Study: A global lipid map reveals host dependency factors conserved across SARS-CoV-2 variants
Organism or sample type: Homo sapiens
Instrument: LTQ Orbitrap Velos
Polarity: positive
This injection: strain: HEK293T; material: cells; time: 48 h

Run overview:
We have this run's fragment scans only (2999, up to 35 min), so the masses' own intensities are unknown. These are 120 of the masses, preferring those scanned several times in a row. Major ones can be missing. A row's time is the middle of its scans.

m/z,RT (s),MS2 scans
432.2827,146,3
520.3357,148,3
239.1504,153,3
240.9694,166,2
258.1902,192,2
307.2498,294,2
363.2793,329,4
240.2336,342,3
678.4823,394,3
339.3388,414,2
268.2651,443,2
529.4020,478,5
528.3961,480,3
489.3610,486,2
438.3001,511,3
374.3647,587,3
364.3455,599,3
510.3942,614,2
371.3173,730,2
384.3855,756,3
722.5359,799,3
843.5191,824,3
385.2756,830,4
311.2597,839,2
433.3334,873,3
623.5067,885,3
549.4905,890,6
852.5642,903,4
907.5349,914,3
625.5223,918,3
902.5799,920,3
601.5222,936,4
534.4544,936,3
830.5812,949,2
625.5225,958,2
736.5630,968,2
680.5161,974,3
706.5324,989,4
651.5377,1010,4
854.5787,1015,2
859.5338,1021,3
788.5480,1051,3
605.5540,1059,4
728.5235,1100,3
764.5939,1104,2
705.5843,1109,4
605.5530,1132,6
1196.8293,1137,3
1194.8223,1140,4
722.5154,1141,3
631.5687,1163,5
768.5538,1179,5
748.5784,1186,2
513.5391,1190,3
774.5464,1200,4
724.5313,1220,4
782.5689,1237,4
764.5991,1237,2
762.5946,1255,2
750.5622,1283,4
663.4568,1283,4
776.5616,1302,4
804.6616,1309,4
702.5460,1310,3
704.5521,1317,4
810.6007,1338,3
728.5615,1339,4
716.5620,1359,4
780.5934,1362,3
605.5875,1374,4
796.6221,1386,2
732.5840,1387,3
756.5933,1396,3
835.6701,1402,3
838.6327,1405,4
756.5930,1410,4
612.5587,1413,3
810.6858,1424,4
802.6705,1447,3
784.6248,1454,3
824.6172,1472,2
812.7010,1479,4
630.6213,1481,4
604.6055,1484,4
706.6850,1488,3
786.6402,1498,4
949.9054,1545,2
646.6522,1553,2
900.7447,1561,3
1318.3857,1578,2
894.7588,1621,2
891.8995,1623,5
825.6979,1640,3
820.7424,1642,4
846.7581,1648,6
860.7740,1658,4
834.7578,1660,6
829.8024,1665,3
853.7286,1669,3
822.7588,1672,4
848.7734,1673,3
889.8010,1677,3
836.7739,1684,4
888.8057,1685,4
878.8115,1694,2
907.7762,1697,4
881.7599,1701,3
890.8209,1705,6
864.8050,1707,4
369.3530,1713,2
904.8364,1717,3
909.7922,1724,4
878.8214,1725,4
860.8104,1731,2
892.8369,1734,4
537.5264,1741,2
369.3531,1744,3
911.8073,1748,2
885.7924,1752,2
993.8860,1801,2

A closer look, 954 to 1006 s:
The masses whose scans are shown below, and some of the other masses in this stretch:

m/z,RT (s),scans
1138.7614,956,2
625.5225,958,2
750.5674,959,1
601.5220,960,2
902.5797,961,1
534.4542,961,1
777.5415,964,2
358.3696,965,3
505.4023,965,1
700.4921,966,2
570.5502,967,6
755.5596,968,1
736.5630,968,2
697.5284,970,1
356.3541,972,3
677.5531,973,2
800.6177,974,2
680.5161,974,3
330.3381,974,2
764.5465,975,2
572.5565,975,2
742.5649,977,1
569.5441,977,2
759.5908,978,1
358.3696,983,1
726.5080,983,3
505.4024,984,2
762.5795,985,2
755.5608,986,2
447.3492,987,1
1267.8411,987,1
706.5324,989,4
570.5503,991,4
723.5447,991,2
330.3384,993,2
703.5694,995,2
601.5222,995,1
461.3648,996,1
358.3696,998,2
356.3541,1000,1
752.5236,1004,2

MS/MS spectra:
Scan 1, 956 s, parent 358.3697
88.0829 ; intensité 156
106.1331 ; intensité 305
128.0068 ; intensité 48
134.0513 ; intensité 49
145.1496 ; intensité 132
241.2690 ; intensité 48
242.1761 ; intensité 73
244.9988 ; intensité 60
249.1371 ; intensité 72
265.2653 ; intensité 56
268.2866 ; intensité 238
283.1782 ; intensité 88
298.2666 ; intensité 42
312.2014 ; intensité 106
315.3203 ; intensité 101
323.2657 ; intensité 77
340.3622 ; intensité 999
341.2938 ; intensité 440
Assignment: Ion formula probably C22H48NO2+.

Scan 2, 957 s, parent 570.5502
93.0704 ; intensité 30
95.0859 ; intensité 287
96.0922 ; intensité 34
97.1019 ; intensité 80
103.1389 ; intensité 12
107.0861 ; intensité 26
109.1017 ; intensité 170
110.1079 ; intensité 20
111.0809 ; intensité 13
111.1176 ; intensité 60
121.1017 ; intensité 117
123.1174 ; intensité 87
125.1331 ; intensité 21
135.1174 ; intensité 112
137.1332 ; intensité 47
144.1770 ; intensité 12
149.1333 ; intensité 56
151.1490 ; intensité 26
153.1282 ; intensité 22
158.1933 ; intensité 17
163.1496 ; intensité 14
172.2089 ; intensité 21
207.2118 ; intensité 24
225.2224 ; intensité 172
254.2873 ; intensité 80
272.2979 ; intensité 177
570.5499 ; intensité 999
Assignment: Low-mass fragments fit 153.1282 C10H17O+, 151.1490 C11H19+, 149.1333 C11H17+, 137.1332 C10H17+, 135.1174 C10H15+, 125.1331 C9H17+, 123.1174 C9H15+, 121.1017 C9H13+, 111.1176 C8H15+, 109.1017 C8H13+, 107.0861 C8H11+, 97.1019 C7H13+, 95.0859 C7H11+, 93.0704 C7H9+.

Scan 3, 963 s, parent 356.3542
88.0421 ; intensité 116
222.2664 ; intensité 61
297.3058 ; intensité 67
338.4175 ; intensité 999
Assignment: Ion formula probably C22H46NO2+. Some main peaks are unassigned, so the spectrum may be mixed.

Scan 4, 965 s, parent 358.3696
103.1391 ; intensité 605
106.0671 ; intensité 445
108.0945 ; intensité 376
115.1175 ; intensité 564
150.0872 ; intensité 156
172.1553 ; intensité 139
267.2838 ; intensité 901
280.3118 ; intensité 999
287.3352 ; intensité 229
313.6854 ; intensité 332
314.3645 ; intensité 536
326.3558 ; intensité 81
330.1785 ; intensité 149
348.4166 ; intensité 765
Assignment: Ion formula probably C22H48NO2+.

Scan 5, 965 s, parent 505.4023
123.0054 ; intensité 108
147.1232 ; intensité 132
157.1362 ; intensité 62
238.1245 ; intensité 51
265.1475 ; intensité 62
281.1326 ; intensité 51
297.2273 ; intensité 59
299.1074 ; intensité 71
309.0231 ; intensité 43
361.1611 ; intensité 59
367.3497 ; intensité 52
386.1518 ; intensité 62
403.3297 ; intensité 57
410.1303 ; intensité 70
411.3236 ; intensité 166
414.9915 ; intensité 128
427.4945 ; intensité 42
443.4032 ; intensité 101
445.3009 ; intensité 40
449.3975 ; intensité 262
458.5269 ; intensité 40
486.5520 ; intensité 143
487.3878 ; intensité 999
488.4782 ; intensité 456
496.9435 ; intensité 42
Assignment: Ion formula probably C30H53N2O4+. A better scan would help confirm this.

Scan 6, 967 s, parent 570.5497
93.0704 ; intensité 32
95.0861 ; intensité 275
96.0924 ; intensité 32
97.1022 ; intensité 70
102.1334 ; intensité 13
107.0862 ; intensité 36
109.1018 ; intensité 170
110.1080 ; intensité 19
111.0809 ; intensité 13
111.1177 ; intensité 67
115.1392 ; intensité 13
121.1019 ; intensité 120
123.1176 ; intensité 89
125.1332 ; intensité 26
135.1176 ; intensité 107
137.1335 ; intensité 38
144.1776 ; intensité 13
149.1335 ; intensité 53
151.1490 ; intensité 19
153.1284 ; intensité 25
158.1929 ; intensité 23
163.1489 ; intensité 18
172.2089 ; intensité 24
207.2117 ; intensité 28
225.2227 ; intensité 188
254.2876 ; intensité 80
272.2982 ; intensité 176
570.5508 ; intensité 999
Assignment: Low-mass fragments fit 163.1489 C12H19+, 153.1284 C10H17O+, 151.1490 C11H19+, 149.1335 C11H17+, 137.1335 C10H17+, 135.1176 C10H15+, 125.1332 C9H17+, 123.1176 C9H15+, 121.1019 C9H13+, 111.1177 C8H15+, 109.1018 C8H13+, 107.0862 C8H11+, 97.1022 C7H13+, 95.0861 C7H11+, 93.0704 C7H9+.

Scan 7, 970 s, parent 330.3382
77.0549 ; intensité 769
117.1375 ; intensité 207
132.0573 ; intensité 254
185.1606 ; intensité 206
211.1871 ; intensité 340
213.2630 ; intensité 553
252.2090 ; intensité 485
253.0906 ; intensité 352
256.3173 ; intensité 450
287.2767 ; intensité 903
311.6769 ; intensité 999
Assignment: Ion C20H44NO2+, likely [M+NH4]+ of C20H40O2; structure open. Some main peaks are unassigned, so the spectrum may be mixed.

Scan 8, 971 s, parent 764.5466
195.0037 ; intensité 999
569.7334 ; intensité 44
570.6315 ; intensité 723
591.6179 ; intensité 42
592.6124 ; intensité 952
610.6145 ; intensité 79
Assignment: Ion formula probably C40H79NO10P+. A better scan would help confirm this. Some main peaks are unassigned, so the spectrum may be mixed.

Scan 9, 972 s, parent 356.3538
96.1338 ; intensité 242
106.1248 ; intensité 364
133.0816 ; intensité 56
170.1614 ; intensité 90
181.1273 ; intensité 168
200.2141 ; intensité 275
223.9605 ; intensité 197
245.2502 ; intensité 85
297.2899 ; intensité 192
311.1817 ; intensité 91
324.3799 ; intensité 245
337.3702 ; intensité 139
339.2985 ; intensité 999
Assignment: Ion formula C22H46NO2+; adduct and structure open. Some main peaks are unassigned, so the spectrum may be mixed.

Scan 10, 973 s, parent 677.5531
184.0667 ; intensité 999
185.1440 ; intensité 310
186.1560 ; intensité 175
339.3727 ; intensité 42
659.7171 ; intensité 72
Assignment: Ion formula probably C45H73O4+. A better scan would help confirm this. Some main peaks are unassigned, so the spectrum may be mixed.

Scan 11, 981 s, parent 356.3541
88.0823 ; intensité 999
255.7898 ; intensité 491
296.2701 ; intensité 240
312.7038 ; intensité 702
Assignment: Ion formula C22H46NO2+; adduct and structure open.

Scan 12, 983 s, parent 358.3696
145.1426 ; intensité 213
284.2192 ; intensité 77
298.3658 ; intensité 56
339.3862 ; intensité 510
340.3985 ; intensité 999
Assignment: Ion formula probably C22H48NO2+.

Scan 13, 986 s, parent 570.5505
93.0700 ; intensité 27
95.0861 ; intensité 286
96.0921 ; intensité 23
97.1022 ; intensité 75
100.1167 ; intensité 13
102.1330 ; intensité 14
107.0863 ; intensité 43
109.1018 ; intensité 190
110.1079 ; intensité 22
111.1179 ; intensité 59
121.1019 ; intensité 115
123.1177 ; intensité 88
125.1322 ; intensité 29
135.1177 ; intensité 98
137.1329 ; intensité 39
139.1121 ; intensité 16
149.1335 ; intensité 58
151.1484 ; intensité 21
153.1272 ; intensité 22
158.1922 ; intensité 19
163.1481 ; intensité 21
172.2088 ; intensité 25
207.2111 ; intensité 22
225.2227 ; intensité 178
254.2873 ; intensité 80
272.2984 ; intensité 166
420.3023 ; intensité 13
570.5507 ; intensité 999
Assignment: Ion formula probably C35H72NO4+. A better scan would help confirm this.
Assigned peaks:
  93.0700: C7H9+
  95.0861: C7H11+
  97.1022: C7H13+
  107.0863: C8H11+
  109.1018: C8H13+
  111.1179: C8H15+
  121.1019: C9H13+
  123.1177: C9H15+
  125.1322: C9H17+
  135.1177: C10H15+
  137.1329: C10H17+
  139.1121: C9H15O+
  149.1335: C11H17+
  151.1484: C11H19+
  153.1272: C10H17O+
  163.1481: C12H19+
  207.2111: C15H27+
  225.2227: C15H29O+
  570.5507: precursor

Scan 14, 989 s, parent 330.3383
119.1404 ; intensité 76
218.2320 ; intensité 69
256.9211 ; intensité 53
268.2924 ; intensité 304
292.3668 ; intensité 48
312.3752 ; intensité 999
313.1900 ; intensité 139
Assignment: Ion formula probably C20H44NO2+. Some main peaks are unassigned, so the spectrum may be mixed.

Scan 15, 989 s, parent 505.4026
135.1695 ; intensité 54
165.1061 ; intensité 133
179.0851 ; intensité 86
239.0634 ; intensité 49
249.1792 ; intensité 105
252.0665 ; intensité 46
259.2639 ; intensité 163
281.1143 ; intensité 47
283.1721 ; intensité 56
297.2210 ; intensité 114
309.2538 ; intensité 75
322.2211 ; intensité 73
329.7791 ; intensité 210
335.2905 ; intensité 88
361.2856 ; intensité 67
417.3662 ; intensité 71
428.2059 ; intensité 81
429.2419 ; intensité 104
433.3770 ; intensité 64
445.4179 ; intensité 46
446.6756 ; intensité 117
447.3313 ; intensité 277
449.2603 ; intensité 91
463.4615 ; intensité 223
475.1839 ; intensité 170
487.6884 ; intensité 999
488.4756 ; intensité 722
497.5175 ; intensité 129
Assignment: Ion formula probably C30H53N2O4+. A better scan would help confirm this. Some main peaks are unassigned, so the spectrum may be mixed.

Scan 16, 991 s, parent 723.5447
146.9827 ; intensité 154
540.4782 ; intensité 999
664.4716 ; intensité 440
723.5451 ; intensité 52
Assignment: Tentatively the lipid SM 34:2;O2 (C39H77N2O6P, [M+Na]+).
Assigned peaks:
  146.9827: C2H5NaO4P+
  664.4716: C36H68NNaO6P+ (C3H9N lost)
  723.5451: precursor

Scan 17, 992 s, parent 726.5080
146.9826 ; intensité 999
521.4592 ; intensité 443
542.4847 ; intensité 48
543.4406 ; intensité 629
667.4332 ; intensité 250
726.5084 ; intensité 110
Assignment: Ion C38H74NNaO8P+, likely [M+Na]+ of C38H74NO8P; structure open. Class: Glycerophospholipids.
Assigned peaks:
  146.9826: C2H5NaO4P+
  521.4592: C33H61O4+
  543.4406: C33H60NaO4+ (C5H14NO4P lost)
  667.4332: C35H65NaO8P+ (C3H9N lost)
  726.5084: precursor

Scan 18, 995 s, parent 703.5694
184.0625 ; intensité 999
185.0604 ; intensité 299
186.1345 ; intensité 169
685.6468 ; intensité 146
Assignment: Ion formula probably C47H75O4+. A better scan would help confirm this. Some main peaks are unassigned, so the spectrum may be mixed.

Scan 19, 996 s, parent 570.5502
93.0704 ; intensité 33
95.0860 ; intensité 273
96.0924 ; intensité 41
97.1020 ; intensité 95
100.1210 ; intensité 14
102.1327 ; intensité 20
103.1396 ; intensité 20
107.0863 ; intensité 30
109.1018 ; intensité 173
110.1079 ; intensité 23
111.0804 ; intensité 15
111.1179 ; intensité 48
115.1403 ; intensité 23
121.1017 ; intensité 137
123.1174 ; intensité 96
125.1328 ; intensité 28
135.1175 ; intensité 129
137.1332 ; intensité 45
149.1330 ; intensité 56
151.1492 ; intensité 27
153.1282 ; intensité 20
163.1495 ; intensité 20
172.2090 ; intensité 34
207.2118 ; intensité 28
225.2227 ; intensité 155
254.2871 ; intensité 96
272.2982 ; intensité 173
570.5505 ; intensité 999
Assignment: Ion formula probably C35H72NO4+. A better scan would help confirm this.
Assigned peaks:
  93.0704: C7H9+
  95.0860: C7H11+
  97.1020: C7H13+
  107.0863: C8H11+
  109.1018: C8H13+
  111.0804: C7H11O+
  111.1179: C8H15+
  121.1017: C9H13+
  123.1174: C9H15+
  125.1328: C9H17+
  135.1175: C10H15+
  137.1332: C10H17+
  149.1330: C11H17+
  151.1492: C11H19+
  153.1282: C10H17O+
  163.1495: C12H19+
  207.2118: C15H27+
  225.2227: C15H29O+
  570.5505: precursor

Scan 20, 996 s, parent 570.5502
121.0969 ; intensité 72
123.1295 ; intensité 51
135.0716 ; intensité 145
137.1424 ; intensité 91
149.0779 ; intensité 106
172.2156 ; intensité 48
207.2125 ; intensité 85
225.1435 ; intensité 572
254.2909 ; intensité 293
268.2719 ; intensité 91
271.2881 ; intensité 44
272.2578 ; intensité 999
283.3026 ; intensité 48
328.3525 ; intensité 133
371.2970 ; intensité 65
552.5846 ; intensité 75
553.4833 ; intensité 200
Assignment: Ion formula probably C35H72NO4+. A better scan would help confirm this. Some main peaks are unassigned, so the spectrum may be mixed.

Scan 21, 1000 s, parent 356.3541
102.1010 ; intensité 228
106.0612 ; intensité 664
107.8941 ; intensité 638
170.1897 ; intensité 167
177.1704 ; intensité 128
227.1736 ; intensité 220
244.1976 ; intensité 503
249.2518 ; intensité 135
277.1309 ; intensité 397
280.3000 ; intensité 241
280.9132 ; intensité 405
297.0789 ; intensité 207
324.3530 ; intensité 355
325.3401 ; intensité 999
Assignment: Ion formula probably C22H46NO2+. Some main peaks are unassigned, so the spectrum may be mixed.

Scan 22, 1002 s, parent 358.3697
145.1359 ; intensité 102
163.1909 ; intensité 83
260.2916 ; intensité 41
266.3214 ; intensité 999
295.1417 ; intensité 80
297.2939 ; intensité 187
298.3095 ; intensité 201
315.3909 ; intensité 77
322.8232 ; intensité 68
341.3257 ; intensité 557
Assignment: Ion formula probably C22H48NO2+. Some main peaks are unassigned, so the spectrum may be mixed.

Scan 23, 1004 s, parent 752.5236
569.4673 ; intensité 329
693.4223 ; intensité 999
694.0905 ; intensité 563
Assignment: Ion formula probably C40H76NNaO8P+. Some main peaks are unassigned, so the spectrum may be mixed.

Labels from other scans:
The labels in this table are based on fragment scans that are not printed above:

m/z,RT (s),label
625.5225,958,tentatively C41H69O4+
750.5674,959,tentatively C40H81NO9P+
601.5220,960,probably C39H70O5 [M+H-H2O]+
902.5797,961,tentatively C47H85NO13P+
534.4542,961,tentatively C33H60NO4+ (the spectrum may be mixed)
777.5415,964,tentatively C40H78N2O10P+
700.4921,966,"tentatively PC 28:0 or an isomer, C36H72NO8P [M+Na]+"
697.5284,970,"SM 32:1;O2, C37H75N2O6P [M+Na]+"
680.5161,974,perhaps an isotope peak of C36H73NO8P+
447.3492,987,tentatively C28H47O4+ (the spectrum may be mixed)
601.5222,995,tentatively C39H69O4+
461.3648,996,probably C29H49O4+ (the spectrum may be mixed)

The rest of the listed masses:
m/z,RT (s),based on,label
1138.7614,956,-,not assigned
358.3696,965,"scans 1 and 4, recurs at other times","tentatively C22H48NO2+ (perhaps background, or a peak's tail)"
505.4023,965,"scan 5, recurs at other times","tentatively C30H53N2O4+ (perhaps background, or a peak's tail)"
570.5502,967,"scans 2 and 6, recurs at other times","not assigned (perhaps background, or a peak's tail)"
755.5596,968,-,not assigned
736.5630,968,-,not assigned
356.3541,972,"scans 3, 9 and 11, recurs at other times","tentatively C22H46NO2+ (the spectrum may be mixed) (perhaps background, or a peak's tail)"
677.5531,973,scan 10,tentatively C45H73O4+ (the spectrum may be mixed)
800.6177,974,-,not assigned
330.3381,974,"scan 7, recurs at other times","probably C20H40O2 [M+NH4]+ (the spectrum may be mixed) (perhaps background, or a peak's tail)"
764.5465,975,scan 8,tentatively C40H79NO10P+ (the spectrum may be mixed)
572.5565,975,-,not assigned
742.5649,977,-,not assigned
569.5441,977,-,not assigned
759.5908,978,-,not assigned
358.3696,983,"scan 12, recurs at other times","tentatively C22H48NO2+ (perhaps background, or a peak's tail)"
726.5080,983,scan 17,probably C38H74NO8P [M+Na]+
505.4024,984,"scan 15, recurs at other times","tentatively C30H53N2O4+ (the spectrum may be mixed) (perhaps background, or a peak's tail)"
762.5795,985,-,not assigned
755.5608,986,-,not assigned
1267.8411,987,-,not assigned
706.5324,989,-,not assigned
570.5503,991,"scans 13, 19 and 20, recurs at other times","tentatively C35H72NO4+ (perhaps background, or a peak's tail)"
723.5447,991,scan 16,"tentatively SM 34:2;O2, C39H77N2O6P [M+Na]+"
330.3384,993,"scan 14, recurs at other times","tentatively C20H44NO2+ (the spectrum may be mixed) (perhaps background, or a peak's tail)"
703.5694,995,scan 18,tentatively C47H75O4+ (the spectrum may be mixed)
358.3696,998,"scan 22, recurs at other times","tentatively C22H48NO2+ (the spectrum may be mixed) (perhaps background, or a peak's tail)"
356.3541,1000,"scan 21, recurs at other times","tentatively C22H46NO2+ (the spectrum may be mixed) (perhaps background, or a peak's tail)"
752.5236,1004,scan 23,tentatively C40H76NNaO8P+ (the spectrum may be mixed)